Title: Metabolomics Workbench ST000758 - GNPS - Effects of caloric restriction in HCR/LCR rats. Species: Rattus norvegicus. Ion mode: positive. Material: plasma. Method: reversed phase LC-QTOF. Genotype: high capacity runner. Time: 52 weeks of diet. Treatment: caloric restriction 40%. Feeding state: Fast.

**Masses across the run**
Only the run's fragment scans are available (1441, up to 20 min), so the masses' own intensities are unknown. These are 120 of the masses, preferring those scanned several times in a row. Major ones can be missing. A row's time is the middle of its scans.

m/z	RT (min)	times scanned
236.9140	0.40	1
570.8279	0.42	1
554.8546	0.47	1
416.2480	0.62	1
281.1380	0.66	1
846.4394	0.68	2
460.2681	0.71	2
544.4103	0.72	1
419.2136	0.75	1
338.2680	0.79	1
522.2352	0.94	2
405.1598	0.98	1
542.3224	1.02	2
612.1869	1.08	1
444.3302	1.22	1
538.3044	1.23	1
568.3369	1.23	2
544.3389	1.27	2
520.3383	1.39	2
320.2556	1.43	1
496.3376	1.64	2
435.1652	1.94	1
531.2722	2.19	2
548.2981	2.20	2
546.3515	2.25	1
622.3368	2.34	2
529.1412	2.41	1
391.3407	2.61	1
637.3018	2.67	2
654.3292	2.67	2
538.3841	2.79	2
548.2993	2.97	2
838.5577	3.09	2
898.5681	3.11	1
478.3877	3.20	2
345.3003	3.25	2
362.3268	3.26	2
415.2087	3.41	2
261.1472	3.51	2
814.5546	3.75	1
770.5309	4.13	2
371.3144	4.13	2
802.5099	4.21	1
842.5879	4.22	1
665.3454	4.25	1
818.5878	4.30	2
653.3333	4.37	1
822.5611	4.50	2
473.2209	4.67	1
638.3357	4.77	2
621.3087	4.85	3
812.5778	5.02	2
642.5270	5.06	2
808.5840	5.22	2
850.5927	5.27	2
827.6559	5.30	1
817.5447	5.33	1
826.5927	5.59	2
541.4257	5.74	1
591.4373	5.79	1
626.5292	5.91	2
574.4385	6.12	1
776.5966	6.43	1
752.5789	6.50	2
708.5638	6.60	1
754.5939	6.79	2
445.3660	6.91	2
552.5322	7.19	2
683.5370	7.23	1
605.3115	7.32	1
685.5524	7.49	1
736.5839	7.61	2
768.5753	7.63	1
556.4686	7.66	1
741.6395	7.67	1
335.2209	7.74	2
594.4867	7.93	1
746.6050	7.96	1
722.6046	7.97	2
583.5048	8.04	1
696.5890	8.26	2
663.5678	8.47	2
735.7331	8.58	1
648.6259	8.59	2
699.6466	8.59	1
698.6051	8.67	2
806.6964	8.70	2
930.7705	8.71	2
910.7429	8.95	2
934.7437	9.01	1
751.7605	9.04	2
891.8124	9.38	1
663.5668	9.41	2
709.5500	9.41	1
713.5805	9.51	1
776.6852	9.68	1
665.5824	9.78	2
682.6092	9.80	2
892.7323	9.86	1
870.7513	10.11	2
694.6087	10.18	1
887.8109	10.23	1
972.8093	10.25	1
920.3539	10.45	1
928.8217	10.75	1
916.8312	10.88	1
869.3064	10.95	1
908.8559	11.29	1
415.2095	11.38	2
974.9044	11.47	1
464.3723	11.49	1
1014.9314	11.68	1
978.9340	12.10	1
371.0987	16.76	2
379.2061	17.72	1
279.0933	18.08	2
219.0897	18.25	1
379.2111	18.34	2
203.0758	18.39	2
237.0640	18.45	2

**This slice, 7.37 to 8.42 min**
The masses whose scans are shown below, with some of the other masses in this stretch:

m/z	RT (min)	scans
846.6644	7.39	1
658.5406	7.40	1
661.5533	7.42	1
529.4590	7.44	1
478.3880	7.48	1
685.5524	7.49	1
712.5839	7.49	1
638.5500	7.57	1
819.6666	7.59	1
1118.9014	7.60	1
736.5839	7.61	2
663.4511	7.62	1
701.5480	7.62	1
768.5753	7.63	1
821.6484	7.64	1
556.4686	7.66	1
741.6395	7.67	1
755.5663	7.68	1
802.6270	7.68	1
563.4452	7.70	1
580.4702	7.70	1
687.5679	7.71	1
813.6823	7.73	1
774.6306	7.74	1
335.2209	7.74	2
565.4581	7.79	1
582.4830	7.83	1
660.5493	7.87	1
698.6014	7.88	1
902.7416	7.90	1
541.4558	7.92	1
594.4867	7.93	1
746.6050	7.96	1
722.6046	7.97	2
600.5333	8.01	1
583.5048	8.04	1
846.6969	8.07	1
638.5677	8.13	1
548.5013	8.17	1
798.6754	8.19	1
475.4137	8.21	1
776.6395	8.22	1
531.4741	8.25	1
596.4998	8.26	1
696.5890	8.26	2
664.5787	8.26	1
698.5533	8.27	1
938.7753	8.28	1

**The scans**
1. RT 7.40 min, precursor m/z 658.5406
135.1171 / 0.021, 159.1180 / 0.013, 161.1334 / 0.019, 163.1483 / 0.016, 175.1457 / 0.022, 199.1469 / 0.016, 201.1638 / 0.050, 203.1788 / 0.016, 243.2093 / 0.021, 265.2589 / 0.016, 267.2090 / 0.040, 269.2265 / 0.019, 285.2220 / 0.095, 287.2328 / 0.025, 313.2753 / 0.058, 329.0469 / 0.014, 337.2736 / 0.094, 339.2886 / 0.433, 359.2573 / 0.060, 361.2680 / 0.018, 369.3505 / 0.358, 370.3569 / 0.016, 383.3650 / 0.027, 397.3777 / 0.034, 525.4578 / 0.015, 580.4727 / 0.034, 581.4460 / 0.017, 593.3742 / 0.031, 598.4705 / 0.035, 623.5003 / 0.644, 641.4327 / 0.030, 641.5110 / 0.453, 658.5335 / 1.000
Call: DG 18:1_20:5, C41H68O5, [M+NH4]+; diacylglycerol by its class-specific fragments. Double-bond positions are not determined.
Annotated peaks: m/z 201.1638 C15H21+ | m/z 267.2090 C20H27+ | m/z 285.2220 C20H29O+ | m/z 313.2753 C19H37O3+ | m/z 337.2736 C21H37O3+ | m/z 339.2886 C21H39O3+ | m/z 359.2573 C23H35O3+ | m/z 369.3505 C27H45+ | m/z 383.3650 C28H47+ | m/z 580.4727 C38H62NO3+ | m/z 623.5003 C41H67O4+ (H2O + NH3 lost) | m/z 641.5110 C41H69O5+ (NH3 lost)

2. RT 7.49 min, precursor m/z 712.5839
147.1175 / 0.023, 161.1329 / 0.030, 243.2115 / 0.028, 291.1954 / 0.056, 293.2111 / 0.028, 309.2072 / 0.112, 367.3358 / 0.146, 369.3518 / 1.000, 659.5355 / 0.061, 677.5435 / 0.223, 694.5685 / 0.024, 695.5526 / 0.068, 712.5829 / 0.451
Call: Ion C45H78NO5+, likely [M+NH4]+ of C45H74O5; structure open. Class: Steroids and steroid derivatives.
Annotated peaks: m/z 291.1954 C18H27O3+ | m/z 309.2072 C18H29O4+ | m/z 367.3358 C27H43+ | m/z 369.3518 C27H45+ | m/z 659.5355 C45H71O3+ (2 H2O + NH3 lost) | m/z 712.5829 C45H78NO5+ (precursor)
Possible structures for C45H74O5 [M+NH4]+ (probability): CCCCCC(O)C=CC1C(O)CC(O)C1CC=CCC(=O)OC1CCC2(C)C(=CCC3C2CCC2(C)C(C(C)CCCC(C)C)CCC32)C1: 0.26 | something else: 0.74

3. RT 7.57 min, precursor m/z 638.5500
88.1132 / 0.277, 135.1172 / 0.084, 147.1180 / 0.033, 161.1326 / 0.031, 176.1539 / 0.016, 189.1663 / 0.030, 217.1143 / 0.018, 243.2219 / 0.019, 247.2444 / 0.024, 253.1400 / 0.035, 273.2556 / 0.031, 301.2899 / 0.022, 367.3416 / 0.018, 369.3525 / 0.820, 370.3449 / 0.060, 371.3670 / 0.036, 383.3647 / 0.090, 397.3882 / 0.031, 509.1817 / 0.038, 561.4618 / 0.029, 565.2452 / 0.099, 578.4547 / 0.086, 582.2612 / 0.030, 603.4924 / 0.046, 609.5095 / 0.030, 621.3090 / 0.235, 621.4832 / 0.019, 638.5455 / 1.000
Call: The ion is C42H72NO3+.
Annotated peaks: m/z 135.1172 C10H15+ | m/z 147.1180 C11H15+ | m/z 369.3525 C27H45+ | m/z 371.3670 C27H47+ | m/z 383.3647 C28H47+ | m/z 638.5455 C42H72NO3+ (precursor)

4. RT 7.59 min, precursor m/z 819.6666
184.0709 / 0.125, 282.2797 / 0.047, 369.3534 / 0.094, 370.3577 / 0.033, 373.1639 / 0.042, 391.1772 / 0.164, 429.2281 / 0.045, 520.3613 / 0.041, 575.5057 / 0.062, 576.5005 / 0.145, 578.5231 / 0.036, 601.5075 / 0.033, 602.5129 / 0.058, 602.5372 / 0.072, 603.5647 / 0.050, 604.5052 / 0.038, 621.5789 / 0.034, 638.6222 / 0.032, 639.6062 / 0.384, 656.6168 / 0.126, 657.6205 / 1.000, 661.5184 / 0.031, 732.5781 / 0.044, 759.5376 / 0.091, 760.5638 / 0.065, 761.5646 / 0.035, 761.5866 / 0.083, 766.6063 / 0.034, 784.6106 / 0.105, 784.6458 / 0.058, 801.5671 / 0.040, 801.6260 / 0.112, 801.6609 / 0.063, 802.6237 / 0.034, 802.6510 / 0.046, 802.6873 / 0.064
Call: Precursor loses C6H10O5 to 657.6205, C6H12O6 to 639.6062.

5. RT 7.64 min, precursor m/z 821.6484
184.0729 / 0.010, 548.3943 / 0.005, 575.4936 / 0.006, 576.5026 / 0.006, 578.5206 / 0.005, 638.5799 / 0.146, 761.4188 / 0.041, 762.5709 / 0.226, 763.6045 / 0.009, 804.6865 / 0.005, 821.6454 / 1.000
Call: The ion is C46H91N2NaO6P+.

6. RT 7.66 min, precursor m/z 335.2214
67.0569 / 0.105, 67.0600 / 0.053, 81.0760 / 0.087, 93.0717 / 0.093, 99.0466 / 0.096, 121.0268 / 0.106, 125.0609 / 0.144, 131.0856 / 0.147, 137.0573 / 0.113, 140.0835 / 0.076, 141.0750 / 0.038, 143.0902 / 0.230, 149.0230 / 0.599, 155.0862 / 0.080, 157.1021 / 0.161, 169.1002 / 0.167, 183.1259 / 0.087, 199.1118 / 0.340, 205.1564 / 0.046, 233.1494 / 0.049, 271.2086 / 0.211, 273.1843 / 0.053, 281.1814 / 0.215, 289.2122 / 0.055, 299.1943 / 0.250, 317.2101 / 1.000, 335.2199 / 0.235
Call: Ion C20H31O4+, likely [M+H]+ of C20H30O4; structure open.
Annotated peaks: m/z 125.0609 C7H9O2+ | m/z 131.0856 C10H11+ | m/z 149.0230 C8H5O3+ | m/z 155.0862 C12H11+ | m/z 157.1021 C12H13+ | m/z 169.1002 C13H13+ | m/z 271.2086 C19H27O+ (CH2O2 + H2O lost) | m/z 273.1843 C18H25O2+ (C2H6O2 lost) | m/z 317.2101 C20H29O3+ (H2O lost) | m/z 335.2199 C20H31O4+ (precursor)

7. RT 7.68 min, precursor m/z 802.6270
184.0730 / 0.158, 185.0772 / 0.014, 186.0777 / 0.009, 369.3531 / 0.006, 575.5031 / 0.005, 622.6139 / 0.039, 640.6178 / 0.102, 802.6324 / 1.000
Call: PC 37:1, C45H88NO8P, [M+H]+; phosphatidylcholine by its class-specific fragments.
Annotated peaks: m/z 184.0730 C5H15NO4P+ | m/z 622.6139 C40H80NO3+ | m/z 802.6324 C45H89NO8P+ (precursor)

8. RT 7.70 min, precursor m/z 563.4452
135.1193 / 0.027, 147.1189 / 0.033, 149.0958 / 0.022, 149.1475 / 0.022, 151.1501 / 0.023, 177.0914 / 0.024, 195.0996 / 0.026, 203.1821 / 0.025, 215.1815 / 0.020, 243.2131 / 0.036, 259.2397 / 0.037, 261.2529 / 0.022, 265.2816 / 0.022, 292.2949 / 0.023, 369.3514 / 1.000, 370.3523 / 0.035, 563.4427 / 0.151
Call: The ion is C38H59O3+. Another ion of the same compound would help confirm this.
Annotated peaks: m/z 369.3514 C27H45+ | m/z 563.4427 C38H59O3+ (precursor)

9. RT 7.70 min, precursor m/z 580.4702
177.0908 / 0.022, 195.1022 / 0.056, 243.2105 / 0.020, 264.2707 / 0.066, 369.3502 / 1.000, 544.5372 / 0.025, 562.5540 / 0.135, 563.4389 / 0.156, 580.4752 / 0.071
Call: Tentatively CCCCOc1ccc(C(=O)OC2CCC3(C)C(=CCC4C3CCC3(C)C(C(C)CCCC(C)C)CCC43)C2)cc1 or a related isomer (C38H58O3, [M+NH4]+). Class: Steroids and steroid derivatives.
Annotated peaks: m/z 195.1022 C11H15O3+ | m/z 264.2707 C18H34N+ | m/z 369.3502 C27H45+ | m/z 580.4752 C38H62NO3+ (precursor)
Possible structures for C38H58O3 [M+NH4]+ (probability): CCCCOc1ccc(C(=O)OC2CCC3(C)C(=CCC4C3CCC3(C)C(C(C)CCCC(C)C)CCC43)C2)cc1: 0.38 | CC(C)CCCC(C)C1CCC2C3CC=C4CC(OC(=O)c5ccccc5CCCCO)CCC4(C)C3CCC12C: 0.07 | something else: 0.55

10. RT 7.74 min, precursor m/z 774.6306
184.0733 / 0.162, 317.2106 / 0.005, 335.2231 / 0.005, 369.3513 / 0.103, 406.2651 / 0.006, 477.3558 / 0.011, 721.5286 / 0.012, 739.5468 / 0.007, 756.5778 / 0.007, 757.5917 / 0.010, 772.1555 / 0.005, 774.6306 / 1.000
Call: ether phosphatidylcholine; PC O-36:1; C44H88NO7P; [M+H]+. Only the total of carbons and double bonds is known.
Annotated peaks: m/z 184.0733 C5H15NO4P+ | m/z 369.3513 C27H45+ | m/z 774.6306 C44H89NO7P+ (precursor)

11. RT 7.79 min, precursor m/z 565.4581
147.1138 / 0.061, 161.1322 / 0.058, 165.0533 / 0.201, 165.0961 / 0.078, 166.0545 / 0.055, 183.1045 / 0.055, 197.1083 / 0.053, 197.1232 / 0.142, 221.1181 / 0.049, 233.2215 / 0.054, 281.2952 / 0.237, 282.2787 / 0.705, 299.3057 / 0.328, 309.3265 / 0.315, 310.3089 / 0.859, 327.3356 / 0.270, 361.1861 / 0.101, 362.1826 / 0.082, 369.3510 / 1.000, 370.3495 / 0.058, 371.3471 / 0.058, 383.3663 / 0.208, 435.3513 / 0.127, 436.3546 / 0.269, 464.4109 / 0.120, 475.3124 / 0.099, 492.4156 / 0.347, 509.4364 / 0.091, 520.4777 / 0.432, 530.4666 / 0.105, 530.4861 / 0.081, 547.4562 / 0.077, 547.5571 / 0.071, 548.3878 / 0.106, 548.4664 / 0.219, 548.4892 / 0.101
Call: The ion is C38H61O3+. Another ion of the same compound would help confirm this.

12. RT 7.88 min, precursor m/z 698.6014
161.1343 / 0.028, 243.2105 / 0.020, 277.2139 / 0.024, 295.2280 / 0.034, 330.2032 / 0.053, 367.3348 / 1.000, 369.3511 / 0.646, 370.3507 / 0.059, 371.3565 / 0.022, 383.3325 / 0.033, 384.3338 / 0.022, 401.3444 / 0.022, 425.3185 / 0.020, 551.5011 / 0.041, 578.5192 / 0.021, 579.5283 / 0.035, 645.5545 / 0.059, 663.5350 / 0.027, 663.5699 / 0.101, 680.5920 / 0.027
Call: [M+NH4]+ of CE 18:2;O2, C45H76O4.
Annotated peaks: m/z 367.3348 C27H43+ | m/z 369.3511 C27H45+ | m/z 370.3507 C26H44N+ | m/z 551.5011 C35H67O4+ | m/z 663.5699 C45H75O3+ (H2O + NH3 lost)

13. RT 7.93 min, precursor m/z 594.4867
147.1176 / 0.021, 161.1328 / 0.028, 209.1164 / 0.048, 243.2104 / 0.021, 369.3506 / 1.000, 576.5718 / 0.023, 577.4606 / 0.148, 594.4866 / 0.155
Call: Ion C39H64NO3+, likely [M+NH4]+ of C39H60O3; structure open. Class: Steroids and steroid derivatives.
Annotated peaks: m/z 209.1164 C12H17O3+ | m/z 369.3506 C27H45+ | m/z 577.4606 C39H61O3+ (NH3 lost) | m/z 594.4866 C39H64NO3+ (precursor)
Possible structures for C39H60O3 [M+NH4]+ (probability): CC(C)CCCC(C)C1CCC2C3CC=C4CC(OC(=O)CCCCCOc5ccccc5)CCC4(C)C3CCC12C: 0.21 | CCCCCOc1ccc(C(=O)OC2CCC3(C)C(=CCC4C3CCC3(C)C(C(C)CCCC(C)C)CCC43)C2)cc1: 0.19 | CCCCCCCCC1CCC2C3CC=C4CC(OC(=O)Oc5ccc(CCCCC)cc5)CCC4(C)C3CCC12C: 0.14 | something else: 0.46

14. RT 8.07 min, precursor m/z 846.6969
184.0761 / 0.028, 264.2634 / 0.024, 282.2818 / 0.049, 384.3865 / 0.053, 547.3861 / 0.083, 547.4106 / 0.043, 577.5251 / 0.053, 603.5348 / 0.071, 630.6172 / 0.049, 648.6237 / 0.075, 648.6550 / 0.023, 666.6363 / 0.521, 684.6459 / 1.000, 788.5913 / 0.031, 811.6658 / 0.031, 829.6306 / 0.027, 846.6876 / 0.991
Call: Level 3: C48H95NO10 | [M+H]+ | HexCer 42:0;O4 or isomer. Only the total of carbons and double bonds is known.
Annotated peaks: m/z 282.2818 C18H36NO+ | m/z 384.3865 C24H50NO2+ | m/z 666.6363 C42H84NO4+ | m/z 684.6459 C42H86NO5+

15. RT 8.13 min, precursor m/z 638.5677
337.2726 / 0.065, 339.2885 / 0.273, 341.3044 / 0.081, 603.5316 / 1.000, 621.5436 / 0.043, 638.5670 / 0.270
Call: Level 3: DG 18:1_18:1 | C39H72O5 | [M+NH4]+. Chain lengths come from the fragments; sn-positions and double-bond positions are open.
Annotated peaks: m/z 337.2726 C21H37O3+ | m/z 339.2885 C21H39O3+ | m/z 341.3044 C21H41O3+ | m/z 603.5316 C39H71O4+ (H2O + NH3 lost) | m/z 621.5436 C39H73O5+ (NH3 lost) | m/z 638.5670 C39H76NO5+ (precursor)

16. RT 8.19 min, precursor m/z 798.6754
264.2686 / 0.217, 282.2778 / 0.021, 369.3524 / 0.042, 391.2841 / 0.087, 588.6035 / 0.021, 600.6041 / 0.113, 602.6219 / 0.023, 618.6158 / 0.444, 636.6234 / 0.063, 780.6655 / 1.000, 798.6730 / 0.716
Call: Tentative: HexCer 18:1;O2/23:0 (C47H91NO8, [M+H]+). Double-bond positions are not determined.
Annotated peaks: m/z 264.2686 C18H34N+ | m/z 282.2778 C18H36NO+ | m/z 600.6041 C41H78NO+ | m/z 618.6158 C41H80NO2+ | m/z 780.6655 C47H90NO7+ (H2O lost)

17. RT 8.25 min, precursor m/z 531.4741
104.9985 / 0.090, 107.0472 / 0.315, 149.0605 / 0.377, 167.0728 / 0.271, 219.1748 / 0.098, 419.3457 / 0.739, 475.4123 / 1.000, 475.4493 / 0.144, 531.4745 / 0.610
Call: [M+H]+ of C35H62O3; probably Irganox 1076, CCCCCCCCCCCCCCCCCCOC(=O)CCc1cc(C(C)(C)C)c(O)c(C(C)(C)C)c1 or a near isomer.
Annotated peaks: m/z 149.0605 C9H9O2+ | m/z 219.1748 C15H23O+ | m/z 475.4123 C31H55O3+ (C4H8 lost) | m/z 475.4493 C32H59O2+ (C3H4O lost) | m/z 531.4745 C35H63O3+ (precursor)

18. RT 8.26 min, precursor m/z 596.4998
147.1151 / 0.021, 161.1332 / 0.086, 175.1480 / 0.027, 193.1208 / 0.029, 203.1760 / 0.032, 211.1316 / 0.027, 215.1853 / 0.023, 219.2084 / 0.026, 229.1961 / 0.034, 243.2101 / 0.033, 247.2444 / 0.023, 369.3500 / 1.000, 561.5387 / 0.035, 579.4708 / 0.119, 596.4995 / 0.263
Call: By mass alone: 161.1332 C12H17+. Candidate ion formulas, none certain: C37H67NNaO3+, score 0.13.

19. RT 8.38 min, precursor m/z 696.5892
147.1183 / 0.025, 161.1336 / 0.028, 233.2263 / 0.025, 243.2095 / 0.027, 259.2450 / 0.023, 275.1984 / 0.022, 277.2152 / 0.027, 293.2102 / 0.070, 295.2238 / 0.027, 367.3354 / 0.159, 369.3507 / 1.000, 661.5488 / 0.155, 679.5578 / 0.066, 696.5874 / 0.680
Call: Ion C45H78NO4+, likely [M+NH4]+ of C45H74O4; structure open.
Annotated peaks: m/z 293.2102 C18H29O3+ | m/z 367.3354 C27H43+ | m/z 369.3507 C27H45+ | m/z 696.5874 C45H78NO4+ (precursor)

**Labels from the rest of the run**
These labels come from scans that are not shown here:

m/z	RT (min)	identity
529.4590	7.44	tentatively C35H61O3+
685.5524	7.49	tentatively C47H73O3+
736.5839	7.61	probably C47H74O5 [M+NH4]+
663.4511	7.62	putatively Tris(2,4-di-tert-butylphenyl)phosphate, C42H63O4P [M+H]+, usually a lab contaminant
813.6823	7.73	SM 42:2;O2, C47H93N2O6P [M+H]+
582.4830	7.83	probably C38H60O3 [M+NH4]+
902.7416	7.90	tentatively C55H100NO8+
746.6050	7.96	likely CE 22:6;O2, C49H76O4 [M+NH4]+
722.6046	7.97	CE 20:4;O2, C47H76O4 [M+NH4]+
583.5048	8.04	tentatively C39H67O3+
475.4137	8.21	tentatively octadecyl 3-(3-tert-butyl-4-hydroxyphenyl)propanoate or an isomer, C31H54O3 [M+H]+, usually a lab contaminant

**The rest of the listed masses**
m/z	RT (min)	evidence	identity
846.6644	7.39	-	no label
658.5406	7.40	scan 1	DG 18:1_20:5, C41H68O5 [M+NH4]+
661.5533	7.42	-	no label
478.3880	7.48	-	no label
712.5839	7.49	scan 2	probably C45H74O5 [M+NH4]+
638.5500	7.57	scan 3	C42H72NO3+
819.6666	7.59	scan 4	no label
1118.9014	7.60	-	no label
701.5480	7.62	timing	probably [M+H-H2O]+ of the molecule that gives 736.5839 (C47H74O5)
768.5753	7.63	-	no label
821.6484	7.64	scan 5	probably C46H91N2NaO6P+
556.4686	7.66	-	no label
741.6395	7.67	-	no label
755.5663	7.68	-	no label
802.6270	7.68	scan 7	PC 37:1, C45H88NO8P [M+H]+
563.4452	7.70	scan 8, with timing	probably [M+H]+ of the molecule that gives 580.4702 (C38H58O3)
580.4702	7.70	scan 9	tentatively CCCCOc1ccc(C(=O)OC2CCC3(C)C(=CCC4C3CCC3(C)C(C(C)CCCC(C)C)CCC43)C2)cc1 or an isomer, C38H58O3 [M+NH4]+
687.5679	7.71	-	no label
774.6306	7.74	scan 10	PC O-36:1, C44H88NO7P [M+H]+
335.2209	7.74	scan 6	probably C20H30O4 [M+H]+
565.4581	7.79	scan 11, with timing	probably [M+H]+ of the molecule that gives 582.4830 (C38H60O3)
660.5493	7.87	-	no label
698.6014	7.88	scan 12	CE 18:2;O2, C45H76O4 [M+NH4]+
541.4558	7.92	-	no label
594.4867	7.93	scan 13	probably C39H60O3 [M+NH4]+
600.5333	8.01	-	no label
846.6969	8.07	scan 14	tentatively HexCer 42:0;O4 or an isomer, C48H95NO10 [M+H]+
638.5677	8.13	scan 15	DG 18:1_18:1, C39H72O5 [M+NH4]+
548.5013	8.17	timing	probably [M+NH4]+ of the molecule that gives 531.4741 (likely Irganox 1076 or an isomer), usually a lab contaminant
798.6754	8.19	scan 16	tentatively HexCer 18:1;O2/23:0 or an isomer, C47H91NO8 [M+H]+
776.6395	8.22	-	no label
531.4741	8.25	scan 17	likely Irganox 1076 or an isomer, C35H62O3 [M+H]+, usually a lab contaminant
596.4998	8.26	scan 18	no label
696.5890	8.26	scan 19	probably C45H74O4 [M+NH4]+
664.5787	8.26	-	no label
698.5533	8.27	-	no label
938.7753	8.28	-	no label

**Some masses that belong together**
- At 7.61 min, 2 masses probably come from one molecule, C47H74O5: 736.5839 [M+NH4]+ and 701.5480 [M+H-H2O]+.
- At 7.70 min, 2 masses probably come from one molecule, tentatively CCCCOc1ccc(C(=O)OC2CCC3(C)C(=CCC4C3CCC3(C)C(C(C)CCCC(C)C)CCC43)C2)cc1 or an isomer (C38H58O3): 580.4702 [M+NH4]+ and 563.4452 [M+H]+.
- At 7.83 min, 2 masses probably come from one molecule, C38H60O3: 582.4830 [M+NH4]+ and 565.4581 [M+H]+.
- At 8.25 min, 2 masses probably come from one molecule, likely Irganox 1076 or an isomer (C35H62O3), usually a lab contaminant: 531.4741 [M+H]+ and 548.5013 [M+NH4]+.